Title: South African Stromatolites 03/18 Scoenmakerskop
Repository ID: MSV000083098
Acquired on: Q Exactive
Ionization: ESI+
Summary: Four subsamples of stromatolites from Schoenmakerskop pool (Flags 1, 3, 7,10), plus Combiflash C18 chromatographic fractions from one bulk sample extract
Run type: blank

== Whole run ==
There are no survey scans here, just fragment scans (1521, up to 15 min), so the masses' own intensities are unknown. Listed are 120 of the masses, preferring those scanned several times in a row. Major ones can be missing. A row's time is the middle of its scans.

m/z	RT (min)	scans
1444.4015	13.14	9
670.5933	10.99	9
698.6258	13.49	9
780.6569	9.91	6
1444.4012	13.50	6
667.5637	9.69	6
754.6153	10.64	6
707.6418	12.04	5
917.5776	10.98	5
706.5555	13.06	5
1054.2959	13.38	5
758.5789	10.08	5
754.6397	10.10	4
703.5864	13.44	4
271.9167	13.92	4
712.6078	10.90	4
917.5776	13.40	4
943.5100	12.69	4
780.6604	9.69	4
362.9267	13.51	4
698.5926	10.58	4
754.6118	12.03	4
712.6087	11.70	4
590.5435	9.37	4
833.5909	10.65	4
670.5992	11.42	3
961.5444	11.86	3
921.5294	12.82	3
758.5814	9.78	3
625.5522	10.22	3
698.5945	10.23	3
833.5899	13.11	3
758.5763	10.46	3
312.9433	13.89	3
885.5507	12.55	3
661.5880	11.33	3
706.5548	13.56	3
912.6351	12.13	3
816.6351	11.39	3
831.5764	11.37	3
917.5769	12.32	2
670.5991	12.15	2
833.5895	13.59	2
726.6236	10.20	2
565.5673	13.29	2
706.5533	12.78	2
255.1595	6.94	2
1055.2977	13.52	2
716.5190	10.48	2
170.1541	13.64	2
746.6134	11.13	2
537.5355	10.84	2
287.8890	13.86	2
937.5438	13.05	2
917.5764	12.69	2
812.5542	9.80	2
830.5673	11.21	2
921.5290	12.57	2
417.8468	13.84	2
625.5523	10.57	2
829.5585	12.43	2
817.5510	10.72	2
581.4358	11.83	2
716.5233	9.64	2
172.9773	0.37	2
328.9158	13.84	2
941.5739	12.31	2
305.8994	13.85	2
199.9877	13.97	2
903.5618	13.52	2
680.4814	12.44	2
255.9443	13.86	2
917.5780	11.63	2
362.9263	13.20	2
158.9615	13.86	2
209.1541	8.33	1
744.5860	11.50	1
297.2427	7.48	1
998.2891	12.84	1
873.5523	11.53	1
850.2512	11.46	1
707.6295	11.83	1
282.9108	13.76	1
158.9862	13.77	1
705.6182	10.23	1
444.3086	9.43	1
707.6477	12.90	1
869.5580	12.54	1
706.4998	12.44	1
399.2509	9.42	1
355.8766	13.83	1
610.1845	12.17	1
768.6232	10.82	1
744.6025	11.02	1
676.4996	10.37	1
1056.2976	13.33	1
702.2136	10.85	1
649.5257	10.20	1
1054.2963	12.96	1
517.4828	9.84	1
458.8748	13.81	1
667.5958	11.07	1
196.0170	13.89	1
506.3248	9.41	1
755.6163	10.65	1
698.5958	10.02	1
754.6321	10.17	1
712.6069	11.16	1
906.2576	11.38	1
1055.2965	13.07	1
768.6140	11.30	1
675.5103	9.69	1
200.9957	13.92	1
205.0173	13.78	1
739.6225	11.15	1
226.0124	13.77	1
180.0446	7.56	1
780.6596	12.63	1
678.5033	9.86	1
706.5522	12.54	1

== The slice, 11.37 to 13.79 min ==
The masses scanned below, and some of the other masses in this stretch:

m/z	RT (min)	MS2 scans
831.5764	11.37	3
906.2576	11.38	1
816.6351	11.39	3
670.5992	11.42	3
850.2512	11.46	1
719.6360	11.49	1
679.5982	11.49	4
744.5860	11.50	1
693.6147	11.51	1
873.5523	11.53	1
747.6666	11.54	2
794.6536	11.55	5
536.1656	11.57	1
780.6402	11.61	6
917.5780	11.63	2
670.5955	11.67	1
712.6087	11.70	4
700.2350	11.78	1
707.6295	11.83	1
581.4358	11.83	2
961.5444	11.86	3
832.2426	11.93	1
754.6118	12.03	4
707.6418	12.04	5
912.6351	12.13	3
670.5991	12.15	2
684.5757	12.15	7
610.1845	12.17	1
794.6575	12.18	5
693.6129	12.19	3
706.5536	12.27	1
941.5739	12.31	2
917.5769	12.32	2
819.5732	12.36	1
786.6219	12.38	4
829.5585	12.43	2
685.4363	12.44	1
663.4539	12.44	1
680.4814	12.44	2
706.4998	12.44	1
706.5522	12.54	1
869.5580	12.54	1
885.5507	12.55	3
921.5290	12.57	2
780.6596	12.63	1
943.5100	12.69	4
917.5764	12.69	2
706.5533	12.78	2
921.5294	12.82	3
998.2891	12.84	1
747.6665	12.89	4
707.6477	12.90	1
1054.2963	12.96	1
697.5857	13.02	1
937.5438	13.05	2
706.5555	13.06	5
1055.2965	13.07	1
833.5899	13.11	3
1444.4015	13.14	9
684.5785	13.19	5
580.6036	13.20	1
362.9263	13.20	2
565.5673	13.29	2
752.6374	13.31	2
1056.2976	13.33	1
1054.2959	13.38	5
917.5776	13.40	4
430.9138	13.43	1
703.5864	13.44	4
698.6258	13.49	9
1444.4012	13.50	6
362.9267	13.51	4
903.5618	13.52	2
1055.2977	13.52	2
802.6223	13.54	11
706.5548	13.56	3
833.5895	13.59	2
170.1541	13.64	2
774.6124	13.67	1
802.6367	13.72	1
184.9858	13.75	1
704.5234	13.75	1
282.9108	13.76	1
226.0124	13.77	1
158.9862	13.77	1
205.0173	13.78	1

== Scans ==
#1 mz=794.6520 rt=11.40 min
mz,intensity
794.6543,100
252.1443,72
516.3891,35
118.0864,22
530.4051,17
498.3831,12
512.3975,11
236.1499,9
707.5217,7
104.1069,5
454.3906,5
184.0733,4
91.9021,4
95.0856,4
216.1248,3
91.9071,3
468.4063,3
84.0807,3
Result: Tentative composition C47H88NO8+. Estimated probability 0.56.
Fragment ions: m/z 84.0807 C5H10N+ | m/z 95.0856 C7H11+ | m/z 104.1069 C5H14NO+ | m/z 118.0864 C5H12NO2+ | m/z 216.1248 C10H18NO4+ | m/z 236.1499 C10H22NO5+ | m/z 252.1443 C10H22NO6+ | m/z 454.3906 C27H52NO4+ | m/z 468.4063 C28H54NO4+ | m/z 498.3831 C28H52NO6+ | m/z 512.3975 C29H54NO6+ | m/z 516.3891 C28H54NO7+ | m/z 530.4051 C29H56NO7+ | m/z 794.6543 C47H88NO8+ (precursor)

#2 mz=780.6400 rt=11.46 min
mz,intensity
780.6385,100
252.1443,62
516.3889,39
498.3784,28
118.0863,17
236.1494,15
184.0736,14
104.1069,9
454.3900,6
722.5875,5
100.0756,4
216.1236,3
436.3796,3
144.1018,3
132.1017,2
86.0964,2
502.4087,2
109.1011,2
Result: Small ions: 118.0863 C5H12NO2+, 104.1069 C5H14NO+.

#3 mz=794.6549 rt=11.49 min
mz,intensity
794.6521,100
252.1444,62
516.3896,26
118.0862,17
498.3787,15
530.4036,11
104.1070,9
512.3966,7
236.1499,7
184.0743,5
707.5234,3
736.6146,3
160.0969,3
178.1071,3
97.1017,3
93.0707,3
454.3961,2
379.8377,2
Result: Tentative composition C47H88NO8+. Estimated probability 0.56.
Fragment ions: m/z 93.0707 C7H9+ | m/z 97.1017 C7H13+ | m/z 104.1070 C5H14NO+ | m/z 118.0862 C5H12NO2+ | m/z 160.0969 C7H14NO3+ | m/z 178.1071 C7H16NO4+ | m/z 236.1499 C10H22NO5+ | m/z 252.1444 C10H22NO6+ | m/z 498.3787 C28H52NO6+ | m/z 512.3966 C29H54NO6+ | m/z 516.3896 C28H54NO7+ | m/z 530.4036 C29H56NO7+ | m/z 736.6146 C44H82NO7+ (C3H6O lost) | m/z 794.6521 C47H88NO8+ (precursor)

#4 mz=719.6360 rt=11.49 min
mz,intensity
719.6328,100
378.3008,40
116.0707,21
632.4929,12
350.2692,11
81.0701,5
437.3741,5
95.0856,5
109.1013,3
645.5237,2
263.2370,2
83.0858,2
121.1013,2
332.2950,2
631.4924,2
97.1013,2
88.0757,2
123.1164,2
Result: Small ions: 116.0707 C5H10NO2+, 83.0858 C6H11+.

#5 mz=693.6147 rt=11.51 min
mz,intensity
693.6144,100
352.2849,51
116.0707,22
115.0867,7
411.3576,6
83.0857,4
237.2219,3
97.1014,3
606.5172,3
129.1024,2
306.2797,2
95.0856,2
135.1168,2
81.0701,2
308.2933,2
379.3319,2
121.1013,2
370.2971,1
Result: C42H81N2O5+; most likely C42H80N2O5 as [M+H]+. No structure assigned. A better scan would help confirm this. Estimated probability 0.82.
Fragment ions: m/z 83.0857 C6H11+ | m/z 97.1014 C7H13+ | m/z 115.0867 C5H11N2O+ | m/z 116.0707 C5H10NO2+ | m/z 129.1024 C6H13N2O+ | m/z 237.2219 C16H29O+ | m/z 306.2797 C20H36NO+ | m/z 352.2849 C21H38NO3+ | m/z 411.3576 C24H47N2O3+ | m/z 693.6144 C42H81N2O5+ (precursor)
Structure candidates for C42H80N2O5 [M+H]+, most likely first: 12% CCCCCCCCC=CCCCCCCCC(=O)OC(CCCCCCCCCC)CCCCCCCC(=O)NC(CCCN)C(=O)O | 5% CCCCCCCCC=CCCCCCCCC(=O)OC(CCCCCCCCCCCCCCCC)CC(=O)NC(CCCN)C(=O)O (in silico) | 4% CCCCCCCCCCCCCCCC(CC(=O)NC(CCCN)C(=O)O)OC(=O)CCCCCCCCCC1CC1CCCCCC | 79% something else

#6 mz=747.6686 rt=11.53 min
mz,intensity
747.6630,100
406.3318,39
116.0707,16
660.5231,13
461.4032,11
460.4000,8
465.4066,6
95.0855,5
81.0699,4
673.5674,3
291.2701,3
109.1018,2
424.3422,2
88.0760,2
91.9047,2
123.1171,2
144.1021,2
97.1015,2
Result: Small ions: 116.0707 C5H10NO2+, 109.1018 C8H13+.

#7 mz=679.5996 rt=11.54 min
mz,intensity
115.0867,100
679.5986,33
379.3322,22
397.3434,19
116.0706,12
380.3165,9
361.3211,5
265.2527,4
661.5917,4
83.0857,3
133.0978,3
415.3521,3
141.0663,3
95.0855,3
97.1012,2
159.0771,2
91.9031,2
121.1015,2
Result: C41H79N2O5+; most likely C41H78N2O5 as [M+H]+. No structure assigned. Estimated probability 0.98.
Fragment ions: m/z 115.0867 C5H11N2O+ | m/z 116.0706 C5H10NO2+ | m/z 265.2527 C18H33O+ | m/z 361.3211 C23H41N2O+ | m/z 379.3322 C23H43N2O2+ | m/z 380.3165 C23H42NO3+ | m/z 397.3434 C23H45N2O3+ | m/z 679.5986 C41H79N2O5+ (precursor)
Structure candidates for C41H78N2O5 [M+H]+, most likely first: 10% CCCCCCCCC=CCCCCCCCC(=O)OC(CCCCCCCCCCCCCCC)CC(=O)NC(CCCN)C(=O)O (in silico) | 10% CCCCCCCCC=CCCCCCCCC(=O)OC(CCCCCCCCC)CCCCCCCC(=O)NC(CCCN)C(=O)O | 80% something else

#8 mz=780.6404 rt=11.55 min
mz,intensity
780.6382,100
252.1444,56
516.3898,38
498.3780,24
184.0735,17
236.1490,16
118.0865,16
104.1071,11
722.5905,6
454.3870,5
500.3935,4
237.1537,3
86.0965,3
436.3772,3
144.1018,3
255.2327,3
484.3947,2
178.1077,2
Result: Small ions: 118.0865 C5H12NO2+, 104.1071 C5H14NO+, 86.0965 C5H12N+. Often a marker: 104.1071 (choline); isomers are possible.

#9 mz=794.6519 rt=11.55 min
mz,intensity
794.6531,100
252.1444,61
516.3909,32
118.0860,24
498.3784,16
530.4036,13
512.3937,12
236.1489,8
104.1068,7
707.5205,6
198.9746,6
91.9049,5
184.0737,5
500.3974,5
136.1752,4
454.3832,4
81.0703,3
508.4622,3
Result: Tentative composition C47H88NO8+. Estimated probability 0.56.
Fragment ions: m/z 81.0703 C6H9+ | m/z 104.1068 C5H14NO+ | m/z 118.0860 C5H12NO2+ | m/z 236.1489 C10H22NO5+ | m/z 252.1444 C10H22NO6+ | m/z 498.3784 C28H52NO6+ | m/z 500.3974 C28H54NO6+ | m/z 512.3937 C29H54NO6+ | m/z 516.3909 C28H54NO7+ | m/z 530.4036 C29H56NO7+ | m/z 794.6531 C47H88NO8+ (precursor)

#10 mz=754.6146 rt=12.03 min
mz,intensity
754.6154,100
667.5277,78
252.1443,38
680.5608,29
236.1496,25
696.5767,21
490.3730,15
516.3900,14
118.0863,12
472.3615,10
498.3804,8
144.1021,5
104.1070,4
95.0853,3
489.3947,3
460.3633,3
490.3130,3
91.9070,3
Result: Small ions: 118.0863 C5H12NO2+, 104.1070 C5H14NO+.

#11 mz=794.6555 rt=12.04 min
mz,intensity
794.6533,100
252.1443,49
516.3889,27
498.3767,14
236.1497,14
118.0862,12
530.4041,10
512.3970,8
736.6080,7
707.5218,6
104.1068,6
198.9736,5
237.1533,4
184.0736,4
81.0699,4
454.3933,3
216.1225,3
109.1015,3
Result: Small ions: 118.0862 C5H12NO2+, 109.1015 C8H13+, 104.1068 C5H14NO+.

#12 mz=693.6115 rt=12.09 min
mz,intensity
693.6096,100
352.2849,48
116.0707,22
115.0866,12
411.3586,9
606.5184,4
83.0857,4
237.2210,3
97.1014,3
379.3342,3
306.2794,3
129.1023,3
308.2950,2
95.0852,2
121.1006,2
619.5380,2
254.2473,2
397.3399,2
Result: C42H81N2O5+; most likely C42H80N2O5 as [M+H]+. No structure assigned. A better scan would help confirm this. Estimated probability 0.77.
Fragment ions: m/z 83.0857 C6H11+ | m/z 95.0852 C7H11+ | m/z 97.1014 C7H13+ | m/z 115.0866 C5H11N2O+ | m/z 116.0707 C5H10NO2+ | m/z 121.1006 C9H13+ | m/z 129.1023 C6H13N2O+ | m/z 237.2210 C16H29O+ | m/z 306.2794 C20H36NO+ | m/z 308.2950 C20H38NO+ | m/z 352.2849 C21H38NO3+ | m/z 411.3586 C24H47N2O3+ | m/z 693.6096 C42H81N2O5+ (precursor)
Structure candidates for C42H80N2O5 [M+H]+, most likely first: 10% CCCCCCCCC=CCCCCCCCC(=O)OC(CCCCCCCCCC)CCCCCCCC(=O)NC(CCCN)C(=O)O | 5% CCCCCCCCC=CCCCCCCCC(=O)OC(CCCCCCCCCCCCCCCC)CC(=O)NC(CCCN)C(=O)O (in silico) | 3% CCCCCCCCCCCCCCCC(CC(=O)NC(CCCN)C(=O)O)OC(=O)CCCCCCCCCC1CC1CCCCCC | 82% something else

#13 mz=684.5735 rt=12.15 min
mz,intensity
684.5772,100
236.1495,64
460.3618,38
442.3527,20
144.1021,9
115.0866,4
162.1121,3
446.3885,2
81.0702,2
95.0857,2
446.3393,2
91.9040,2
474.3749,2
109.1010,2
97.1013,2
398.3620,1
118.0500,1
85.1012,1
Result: C40H78NO7+; most likely C40H77NO7 as [M+H]+. No structure assigned. Estimated probability 0.97.
Fragment ions: m/z 144.1021 C7H14NO2+ | m/z 162.1121 C7H16NO3+ | m/z 236.1495 C10H22NO5+ | m/z 442.3527 C25H48NO5+ | m/z 460.3618 C25H50NO6+ | m/z 684.5772 C40H78NO7+ (precursor)

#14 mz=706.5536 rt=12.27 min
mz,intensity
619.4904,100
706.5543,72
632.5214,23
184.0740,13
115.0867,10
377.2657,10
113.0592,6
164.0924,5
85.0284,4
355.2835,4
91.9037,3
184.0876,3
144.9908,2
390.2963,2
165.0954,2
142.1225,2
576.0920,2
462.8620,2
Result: Tentative composition C40H77NNaO7+.
Fragment ions: m/z 85.0284 C4H5O2+ | m/z 113.0592 C6H9O2+ | m/z 164.0924 C6H14NO4+ | m/z 706.5543 C40H77NNaO7+ (precursor)

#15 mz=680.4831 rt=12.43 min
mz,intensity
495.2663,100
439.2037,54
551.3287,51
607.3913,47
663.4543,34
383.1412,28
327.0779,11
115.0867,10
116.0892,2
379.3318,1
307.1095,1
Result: Likely Tris(2,4-di-tert-butylphenyl)phosphate, CC(C)(C)c1ccc(OP(=O)(Oc2ccc(C(C)(C)C)cc2C(C)(C)C)Oc2ccc(C(C)(C)C)cc2C(C)(C)C)c(C(C)(C)C)c1 (C42H63O4P, [M+NH4]+). Estimated probability 0.84.
Fragment ions: m/z 383.1412 C22H24O4P+ | m/z 439.2037 C26H32O4P+ | m/z 495.2663 C30H40O4P+ (C12H27N lost) | m/z 551.3287 C34H48O4P+ (C8H19N lost) | m/z 607.3913 C38H56O4P+ (C4H11N lost) | m/z 663.4543 C42H64O4P+ (NH3 lost)
Structure candidates for C42H63O4P [M+NH4]+, most likely first: 84% Tris(2,4-di-tert-butylphenyl)phosphate, CC(C)(C)c1ccc(OP(=O)(Oc2ccc(C(C)(C)C)cc2C(C)(C)C)Oc2ccc(C(C)(C)C)cc2C(C)(C)C)c(C(C)(C)C)c1 | 16% something else

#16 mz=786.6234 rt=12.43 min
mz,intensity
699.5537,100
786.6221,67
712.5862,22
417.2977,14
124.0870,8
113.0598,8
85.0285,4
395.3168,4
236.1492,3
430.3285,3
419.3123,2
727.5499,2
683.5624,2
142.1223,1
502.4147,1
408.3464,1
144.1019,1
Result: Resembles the [M+H]+ spectrum of DGTS 36:6 (m/z 756.5773); the precursor differs by +C2H6. Likely C48H83NO7, observed as [M+H]+. The scaffold is a hypothesis.
Fragment ions: m/z 113.0598 C6H9O2+ | m/z 236.1492 C10H22NO5+ | m/z 395.3168 C24H43O4+ | m/z 417.2977 C26H41O4+ | m/z 419.3123 C26H43O4+ | m/z 699.5537 C44H75O6+ (C4H9NO lost) | m/z 712.5862 C45H78NO5+ (C3H6O2 lost) | m/z 727.5499 C45H75O7+ (C3H9N lost) | m/z 786.6221 C48H84NO7+ (precursor)

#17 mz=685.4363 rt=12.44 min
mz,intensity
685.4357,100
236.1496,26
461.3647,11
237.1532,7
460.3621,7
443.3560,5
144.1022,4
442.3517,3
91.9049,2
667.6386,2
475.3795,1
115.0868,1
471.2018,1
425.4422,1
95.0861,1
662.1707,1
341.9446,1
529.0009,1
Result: Appears at about the same time as scan 15, and the two masses fit one molecule, C42H63O4P, as [M+NH4]+ there and [M+Na]+ here. So this ion is probably C42H63NaO4P+.

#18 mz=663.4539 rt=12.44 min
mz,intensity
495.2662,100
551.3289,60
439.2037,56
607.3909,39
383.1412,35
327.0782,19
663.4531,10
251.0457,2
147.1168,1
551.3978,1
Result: Comes out with scan 15, and together they fit one molecule, C42H63O4P, as [M+NH4]+ there and [M+H]+ here. [M+H]+, C42H63O4P, CC(C)(C)c1ccc(OP(=O)(Oc2ccc(C(C)(C)C)cc2C(C)(C)C)Oc2ccc(C(C)(C)C)cc2C(C)(C)C)c(C(C)(C)C)c1, Tris(2,4-di-tert-butylphenyl)phosphate [level 2].
Fragment ions: m/z 383.1412 C22H24O4P+ | m/z 439.2037 C26H32O4P+ | m/z 495.2662 C30H40O4P+ (C12H24 lost) | m/z 551.3289 C34H48O4P+ (C8H16 lost) | m/z 607.3909 C38H56O4P+ (C4H8 lost) | m/z 663.4531 C42H64O4P+ (precursor)

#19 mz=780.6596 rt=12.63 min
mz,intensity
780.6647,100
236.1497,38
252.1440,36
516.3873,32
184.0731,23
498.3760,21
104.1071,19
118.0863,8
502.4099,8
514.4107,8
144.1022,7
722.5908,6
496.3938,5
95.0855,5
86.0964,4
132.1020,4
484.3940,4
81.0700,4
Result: Small ions: 118.0863 C5H12NO2+, 104.1071 C5H14NO+, 86.0964 C5H12N+. Often a marker: 104.1071 (choline); isomers are possible.

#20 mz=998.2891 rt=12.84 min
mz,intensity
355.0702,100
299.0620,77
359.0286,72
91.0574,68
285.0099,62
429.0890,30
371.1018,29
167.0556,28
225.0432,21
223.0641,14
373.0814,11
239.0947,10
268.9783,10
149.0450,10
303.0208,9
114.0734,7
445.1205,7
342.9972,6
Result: Likely siloxane background ion. Estimated probability 0.95.

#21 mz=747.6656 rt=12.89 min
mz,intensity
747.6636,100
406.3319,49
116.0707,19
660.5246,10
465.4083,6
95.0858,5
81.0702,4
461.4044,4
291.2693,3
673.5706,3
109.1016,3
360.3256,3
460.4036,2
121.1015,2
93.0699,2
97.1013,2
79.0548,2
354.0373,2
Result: Small ions: 116.0707 C5H10NO2+, 109.1016 C8H13+, 95.0858 C7H11+, 81.0702 C6H9+.

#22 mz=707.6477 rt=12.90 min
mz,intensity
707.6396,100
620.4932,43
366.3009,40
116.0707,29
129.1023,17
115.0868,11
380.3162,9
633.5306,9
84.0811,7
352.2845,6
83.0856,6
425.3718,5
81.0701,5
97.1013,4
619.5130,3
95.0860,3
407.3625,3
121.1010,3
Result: Small ions: 116.0707 C5H10NO2+, 115.0868 C5H11N2O+, 97.1013 C7H13+, 95.0860 C7H11+, 84.0811 C5H10N+, 83.0856 C6H11+. Often a marker: 84.0811 (lysine or pipecolate immonium); isomers are possible.

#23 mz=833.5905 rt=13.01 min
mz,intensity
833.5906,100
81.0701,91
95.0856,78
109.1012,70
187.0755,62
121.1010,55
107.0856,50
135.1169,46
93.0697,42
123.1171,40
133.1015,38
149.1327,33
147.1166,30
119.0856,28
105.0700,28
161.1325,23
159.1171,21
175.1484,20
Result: Small ions: 81.0701 C6H9+.

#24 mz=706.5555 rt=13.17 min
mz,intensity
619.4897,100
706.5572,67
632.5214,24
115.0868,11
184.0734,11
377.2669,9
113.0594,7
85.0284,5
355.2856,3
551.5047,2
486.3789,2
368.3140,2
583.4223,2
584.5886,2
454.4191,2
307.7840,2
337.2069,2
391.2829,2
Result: Tentative composition C40H77NNaO7+.
Fragment ions: m/z 85.0284 C4H5O2+ | m/z 113.0594 C6H9O2+ | m/z 706.5572 C40H77NNaO7+ (precursor)

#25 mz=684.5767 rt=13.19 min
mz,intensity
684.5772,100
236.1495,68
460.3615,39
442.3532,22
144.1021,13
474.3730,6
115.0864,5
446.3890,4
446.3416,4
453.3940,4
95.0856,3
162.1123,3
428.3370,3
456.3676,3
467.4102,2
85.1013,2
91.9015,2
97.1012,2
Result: [M+H]+ of DGTS 30:0, C40H77NO7 (rule-based lipid annotation).
Fragment ions: m/z 95.0856 C7H11+ | m/z 144.1021 C7H14NO2+ | m/z 162.1123 C7H16NO3+ | m/z 236.1495 C10H22NO5+ | m/z 428.3370 C24H46NO5+ | m/z 442.3532 C25H48NO5+ | m/z 446.3890 C25H52NO5+ | m/z 453.3940 C28H53O4+ | m/z 456.3676 C26H50NO5+ | m/z 460.3615 C25H50NO6+ | m/z 684.5772 C40H78NO7+ (precursor)

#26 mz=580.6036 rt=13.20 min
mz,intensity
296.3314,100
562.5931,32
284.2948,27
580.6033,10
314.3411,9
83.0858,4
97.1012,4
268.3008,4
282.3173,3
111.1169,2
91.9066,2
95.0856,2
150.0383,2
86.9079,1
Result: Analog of Cer 38:0;O2; mass difference -15.9949, -O. That gives C38H77NO2 ([M+H]+). The link is tentative.
Fragment ions: m/z 95.0856 C7H11+ | m/z 97.1012 C7H13+ | m/z 111.1169 C8H15+ | m/z 268.3008 C18H38N+ | m/z 282.3173 C19H40N+ | m/z 284.2948 C18H38NO+ | m/z 296.3314 C20H42N+ | m/z 314.3411 C20H44NO+ | m/z 562.5931 C38H76NO+ (H2O lost) | m/z 580.6033 C38H78NO2+ (precursor)

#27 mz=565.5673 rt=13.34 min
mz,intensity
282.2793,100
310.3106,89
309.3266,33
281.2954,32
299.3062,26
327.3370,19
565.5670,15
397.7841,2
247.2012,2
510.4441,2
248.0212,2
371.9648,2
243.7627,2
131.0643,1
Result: [M+H]+ of C36H72N2O2; probably N-[2-(hexadecanoylamino)ethyl]octadecanamide, CCCCCCCCCCCCCCCCCC(=O)NCCNC(=O)CCCCCCCCCCCCCCC or a near isomer. Estimated probability 0.73.
Fragment ions: m/z 281.2954 C18H37N2+ | m/z 282.2793 C18H36NO+ | m/z 299.3062 C18H39N2O+ | m/z 309.3266 C20H41N2+ | m/z 310.3106 C20H40NO+ | m/z 327.3370 C20H43N2O+ | m/z 565.5670 C36H73N2O2+ (precursor)

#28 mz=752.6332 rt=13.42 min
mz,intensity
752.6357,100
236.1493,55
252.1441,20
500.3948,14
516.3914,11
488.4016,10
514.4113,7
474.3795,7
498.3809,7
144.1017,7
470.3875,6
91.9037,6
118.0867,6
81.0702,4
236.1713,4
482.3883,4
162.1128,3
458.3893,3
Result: Small ions: 118.0867 C5H12NO2+, 81.0702 C6H9+.

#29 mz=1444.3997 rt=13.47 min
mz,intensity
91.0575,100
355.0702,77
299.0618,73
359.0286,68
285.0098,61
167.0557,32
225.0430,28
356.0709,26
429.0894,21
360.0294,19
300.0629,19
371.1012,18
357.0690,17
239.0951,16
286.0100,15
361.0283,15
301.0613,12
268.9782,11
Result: Likely siloxane background ion. Estimated probability 0.95.

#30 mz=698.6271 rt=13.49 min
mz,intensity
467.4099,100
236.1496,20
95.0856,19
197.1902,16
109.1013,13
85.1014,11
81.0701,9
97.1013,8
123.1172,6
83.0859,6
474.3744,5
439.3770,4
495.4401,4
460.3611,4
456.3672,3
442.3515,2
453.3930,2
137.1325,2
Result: Lipid: TG 39:0 (C42H80O6, [M+NH4]+).
Fragment ions: m/z 81.0701 C6H9+ | m/z 83.0859 C6H11+ | m/z 85.1014 C6H13+ | m/z 95.0856 C7H11+ | m/z 97.1013 C7H13+ | m/z 109.1013 C8H13+ | m/z 123.1172 C9H15+ | m/z 197.1902 C13H25O+ | m/z 236.1496 C10H22NO5+ | m/z 439.3770 C27H51O4+ | m/z 467.4099 C29H55O4+ | m/z 474.3744 C26H52NO6+

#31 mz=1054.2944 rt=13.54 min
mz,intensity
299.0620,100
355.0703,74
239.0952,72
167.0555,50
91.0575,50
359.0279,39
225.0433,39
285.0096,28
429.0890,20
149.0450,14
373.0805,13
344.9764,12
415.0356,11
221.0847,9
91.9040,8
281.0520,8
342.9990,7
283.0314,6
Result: Likely siloxane background ion. Estimated probability 0.95.

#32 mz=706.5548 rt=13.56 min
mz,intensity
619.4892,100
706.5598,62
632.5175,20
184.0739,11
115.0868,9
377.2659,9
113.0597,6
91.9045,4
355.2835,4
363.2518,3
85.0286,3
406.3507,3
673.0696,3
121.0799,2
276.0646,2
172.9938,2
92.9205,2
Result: Tentative composition C40H77NNaO7+.
Fragment ions: m/z 113.0597 C6H9O2+ | m/z 632.5175 C37H71NNaO5+ (C3H6O2 lost) | m/z 706.5598 C40H77NNaO7+ (precursor)

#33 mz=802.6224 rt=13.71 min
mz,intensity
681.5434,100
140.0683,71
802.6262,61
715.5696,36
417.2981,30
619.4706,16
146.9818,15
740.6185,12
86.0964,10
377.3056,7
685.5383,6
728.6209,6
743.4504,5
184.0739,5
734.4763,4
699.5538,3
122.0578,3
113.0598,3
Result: Tentative composition C45H89NO8P+. Estimated probability 0.53.
Fragment ions: m/z 86.0964 C5H12N+ | m/z 184.0739 C5H15NO4P+ | m/z 377.3056 C24H41O3+ | m/z 417.2981 C26H41O4+ | m/z 619.4706 C34H68O7P+ (C11H21NO lost) | m/z 681.5434 C37H78O8P+ (C8H11N lost) | m/z 685.5383 C43H74O4P+ | m/z 715.5696 C41H80O7P+ (C4H9NO lost) | m/z 802.6262 C45H89NO8P+ (precursor)

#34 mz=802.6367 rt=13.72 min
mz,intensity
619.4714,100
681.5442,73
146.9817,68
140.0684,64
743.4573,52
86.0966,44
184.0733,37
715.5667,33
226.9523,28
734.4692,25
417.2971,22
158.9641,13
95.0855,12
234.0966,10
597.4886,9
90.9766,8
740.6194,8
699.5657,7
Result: A weak lead: PC 37:1, C45H88NO8P, [M+H]+. Estimated probability 0.50.
Fragment ions: m/z 86.0966 C5H12N+ | m/z 95.0855 C7H11+ | m/z 184.0733 C5H15NO4P+ | m/z 417.2971 C26H41O4+ | m/z 597.4886 C32H70O7P+ | m/z 619.4714 C34H68O7P+ (C11H21NO lost) | m/z 681.5442 C37H78O8P+ (C8H11N lost) | m/z 699.5657 C41H80O6P+ (C4H9NO2 lost) | m/z 715.5667 C41H80O7P+ (C4H9NO lost)

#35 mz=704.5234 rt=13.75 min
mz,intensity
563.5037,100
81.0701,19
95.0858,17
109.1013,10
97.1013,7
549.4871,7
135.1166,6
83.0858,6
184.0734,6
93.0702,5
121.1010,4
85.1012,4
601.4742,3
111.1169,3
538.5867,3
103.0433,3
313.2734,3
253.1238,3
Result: Composition C38H75NO8P+; not identified further. Estimated probability 1.00.
Fragment ions: m/z 81.0701 C6H9+ | m/z 83.0858 C6H11+ | m/z 93.0702 C7H9+ | m/z 95.0858 C7H11+ | m/z 97.1013 C7H13+ | m/z 109.1013 C8H13+ | m/z 121.1010 C9H13+ | m/z 135.1166 C10H15+ | m/z 184.0734 C5H15NO4P+ | m/z 549.4871 C35H65O4+ (C3H10NO4P lost) | m/z 563.5037 C36H67O4+ (C2H8NO4P lost)

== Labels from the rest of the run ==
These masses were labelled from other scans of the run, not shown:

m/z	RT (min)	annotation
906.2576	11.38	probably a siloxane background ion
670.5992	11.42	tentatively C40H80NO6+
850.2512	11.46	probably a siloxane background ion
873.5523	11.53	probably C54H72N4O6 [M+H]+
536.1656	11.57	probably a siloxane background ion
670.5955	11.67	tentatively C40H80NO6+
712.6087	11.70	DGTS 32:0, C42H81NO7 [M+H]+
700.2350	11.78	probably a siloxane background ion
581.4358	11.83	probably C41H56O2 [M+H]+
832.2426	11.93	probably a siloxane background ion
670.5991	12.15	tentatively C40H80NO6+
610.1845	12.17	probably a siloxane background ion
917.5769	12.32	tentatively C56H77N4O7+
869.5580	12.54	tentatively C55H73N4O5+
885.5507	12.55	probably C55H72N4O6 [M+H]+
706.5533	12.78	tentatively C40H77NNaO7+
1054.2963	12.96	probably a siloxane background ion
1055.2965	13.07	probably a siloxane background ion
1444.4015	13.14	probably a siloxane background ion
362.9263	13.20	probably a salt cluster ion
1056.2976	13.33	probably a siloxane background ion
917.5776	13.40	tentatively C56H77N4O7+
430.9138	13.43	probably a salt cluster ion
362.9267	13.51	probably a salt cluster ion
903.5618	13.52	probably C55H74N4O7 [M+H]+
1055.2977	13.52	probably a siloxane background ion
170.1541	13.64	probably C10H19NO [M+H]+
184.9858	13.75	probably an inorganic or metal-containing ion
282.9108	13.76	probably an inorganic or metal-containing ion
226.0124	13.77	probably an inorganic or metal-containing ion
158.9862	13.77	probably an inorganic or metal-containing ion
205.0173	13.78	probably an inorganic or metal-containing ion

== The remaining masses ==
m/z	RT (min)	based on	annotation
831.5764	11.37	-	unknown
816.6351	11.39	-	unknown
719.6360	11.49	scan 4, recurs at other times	unknown (perhaps background, or a peak's tail)
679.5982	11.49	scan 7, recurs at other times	probably C41H78N2O5 [M+H]+ (perhaps background, or a peak's tail)
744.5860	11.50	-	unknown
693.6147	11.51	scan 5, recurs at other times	probably C42H80N2O5 [M+H]+ (perhaps background, or a peak's tail)
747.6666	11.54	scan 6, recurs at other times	unknown (perhaps background, or a peak's tail)
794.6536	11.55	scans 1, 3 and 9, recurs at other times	tentatively C47H88NO8+ (perhaps background, or a peak's tail)
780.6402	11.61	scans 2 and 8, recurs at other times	unknown (perhaps background, or a peak's tail)
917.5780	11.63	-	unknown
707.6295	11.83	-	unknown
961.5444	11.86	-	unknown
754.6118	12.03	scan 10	unknown
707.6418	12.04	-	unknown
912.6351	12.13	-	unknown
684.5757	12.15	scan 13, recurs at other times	probably C40H77NO7 [M+H]+ (perhaps background, or a peak's tail)
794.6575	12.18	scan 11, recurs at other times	unknown (perhaps background, or a peak's tail)
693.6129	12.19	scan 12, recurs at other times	probably C42H80N2O5 [M+H]+ (perhaps background, or a peak's tail)
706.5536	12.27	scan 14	tentatively C40H77NNaO7+
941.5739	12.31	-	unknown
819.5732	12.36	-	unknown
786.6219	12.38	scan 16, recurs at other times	probably C48H83NO7 [M+H]+ (perhaps background, or a peak's tail)
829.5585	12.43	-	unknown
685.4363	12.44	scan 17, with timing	probably [M+Na]+ of the molecule that gives 663.4539 (putatively Tris(2,4-di-tert-butylphenyl)phosphate), usually a lab contaminant
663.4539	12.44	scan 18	putatively Tris(2,4-di-tert-butylphenyl)phosphate, C42H63O4P [M+H]+, usually a lab contaminant
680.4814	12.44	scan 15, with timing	probably [M+NH4]+ of the molecule that gives 663.4539 (putatively Tris(2,4-di-tert-butylphenyl)phosphate), usually a lab contaminant
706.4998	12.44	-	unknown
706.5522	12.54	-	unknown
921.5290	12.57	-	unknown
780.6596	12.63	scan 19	unknown
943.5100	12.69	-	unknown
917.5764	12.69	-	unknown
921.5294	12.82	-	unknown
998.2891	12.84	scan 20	probably a siloxane background ion
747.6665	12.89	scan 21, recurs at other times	unknown (perhaps background, or a peak's tail)
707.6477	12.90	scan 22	unknown
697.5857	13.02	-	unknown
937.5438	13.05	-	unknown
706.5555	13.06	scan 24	tentatively C40H77NNaO7+
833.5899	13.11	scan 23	unknown
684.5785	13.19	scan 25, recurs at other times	DGTS 30:0, C40H77NO7 [M+H]+ (perhaps background, or a peak's tail)
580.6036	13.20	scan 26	probably C38H77NO2 [M+H]+
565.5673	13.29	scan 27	likely N-[2-(hexadecanoylamino)ethyl]octadecanamide or an isomer, C36H72N2O2 [M+H]+, usually a lab contaminant
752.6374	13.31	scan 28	unknown
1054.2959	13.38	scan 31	probably a siloxane background ion
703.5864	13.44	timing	probably [M+Na]+ of the molecule that gives 698.6258 (TG 39:0)
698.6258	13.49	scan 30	TG 39:0, C42H80O6 [M+NH4]+
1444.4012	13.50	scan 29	probably a siloxane background ion
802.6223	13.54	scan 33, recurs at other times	tentatively C45H89NO8P+ (perhaps background, or a peak's tail)
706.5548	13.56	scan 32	tentatively C40H77NNaO7+
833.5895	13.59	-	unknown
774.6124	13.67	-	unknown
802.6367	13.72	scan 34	tentatively PC 37:1, C45H88NO8P [M+H]+
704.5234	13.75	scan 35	C38H75NO8P+

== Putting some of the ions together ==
- At 12.44 min, 3 masses probably come from one molecule, putatively Tris(2,4-di-tert-butylphenyl)phosphate (C42H63O4P), usually a lab contaminant: 663.4539 [M+H]+, 685.4363 [M+Na]+ and 680.4814 [M+NH4]+.
- At 13.49 min, 2 masses probably come from one molecule, TG 39:0 (C42H80O6): 698.6258 [M+NH4]+ and 703.5864 [M+Na]+.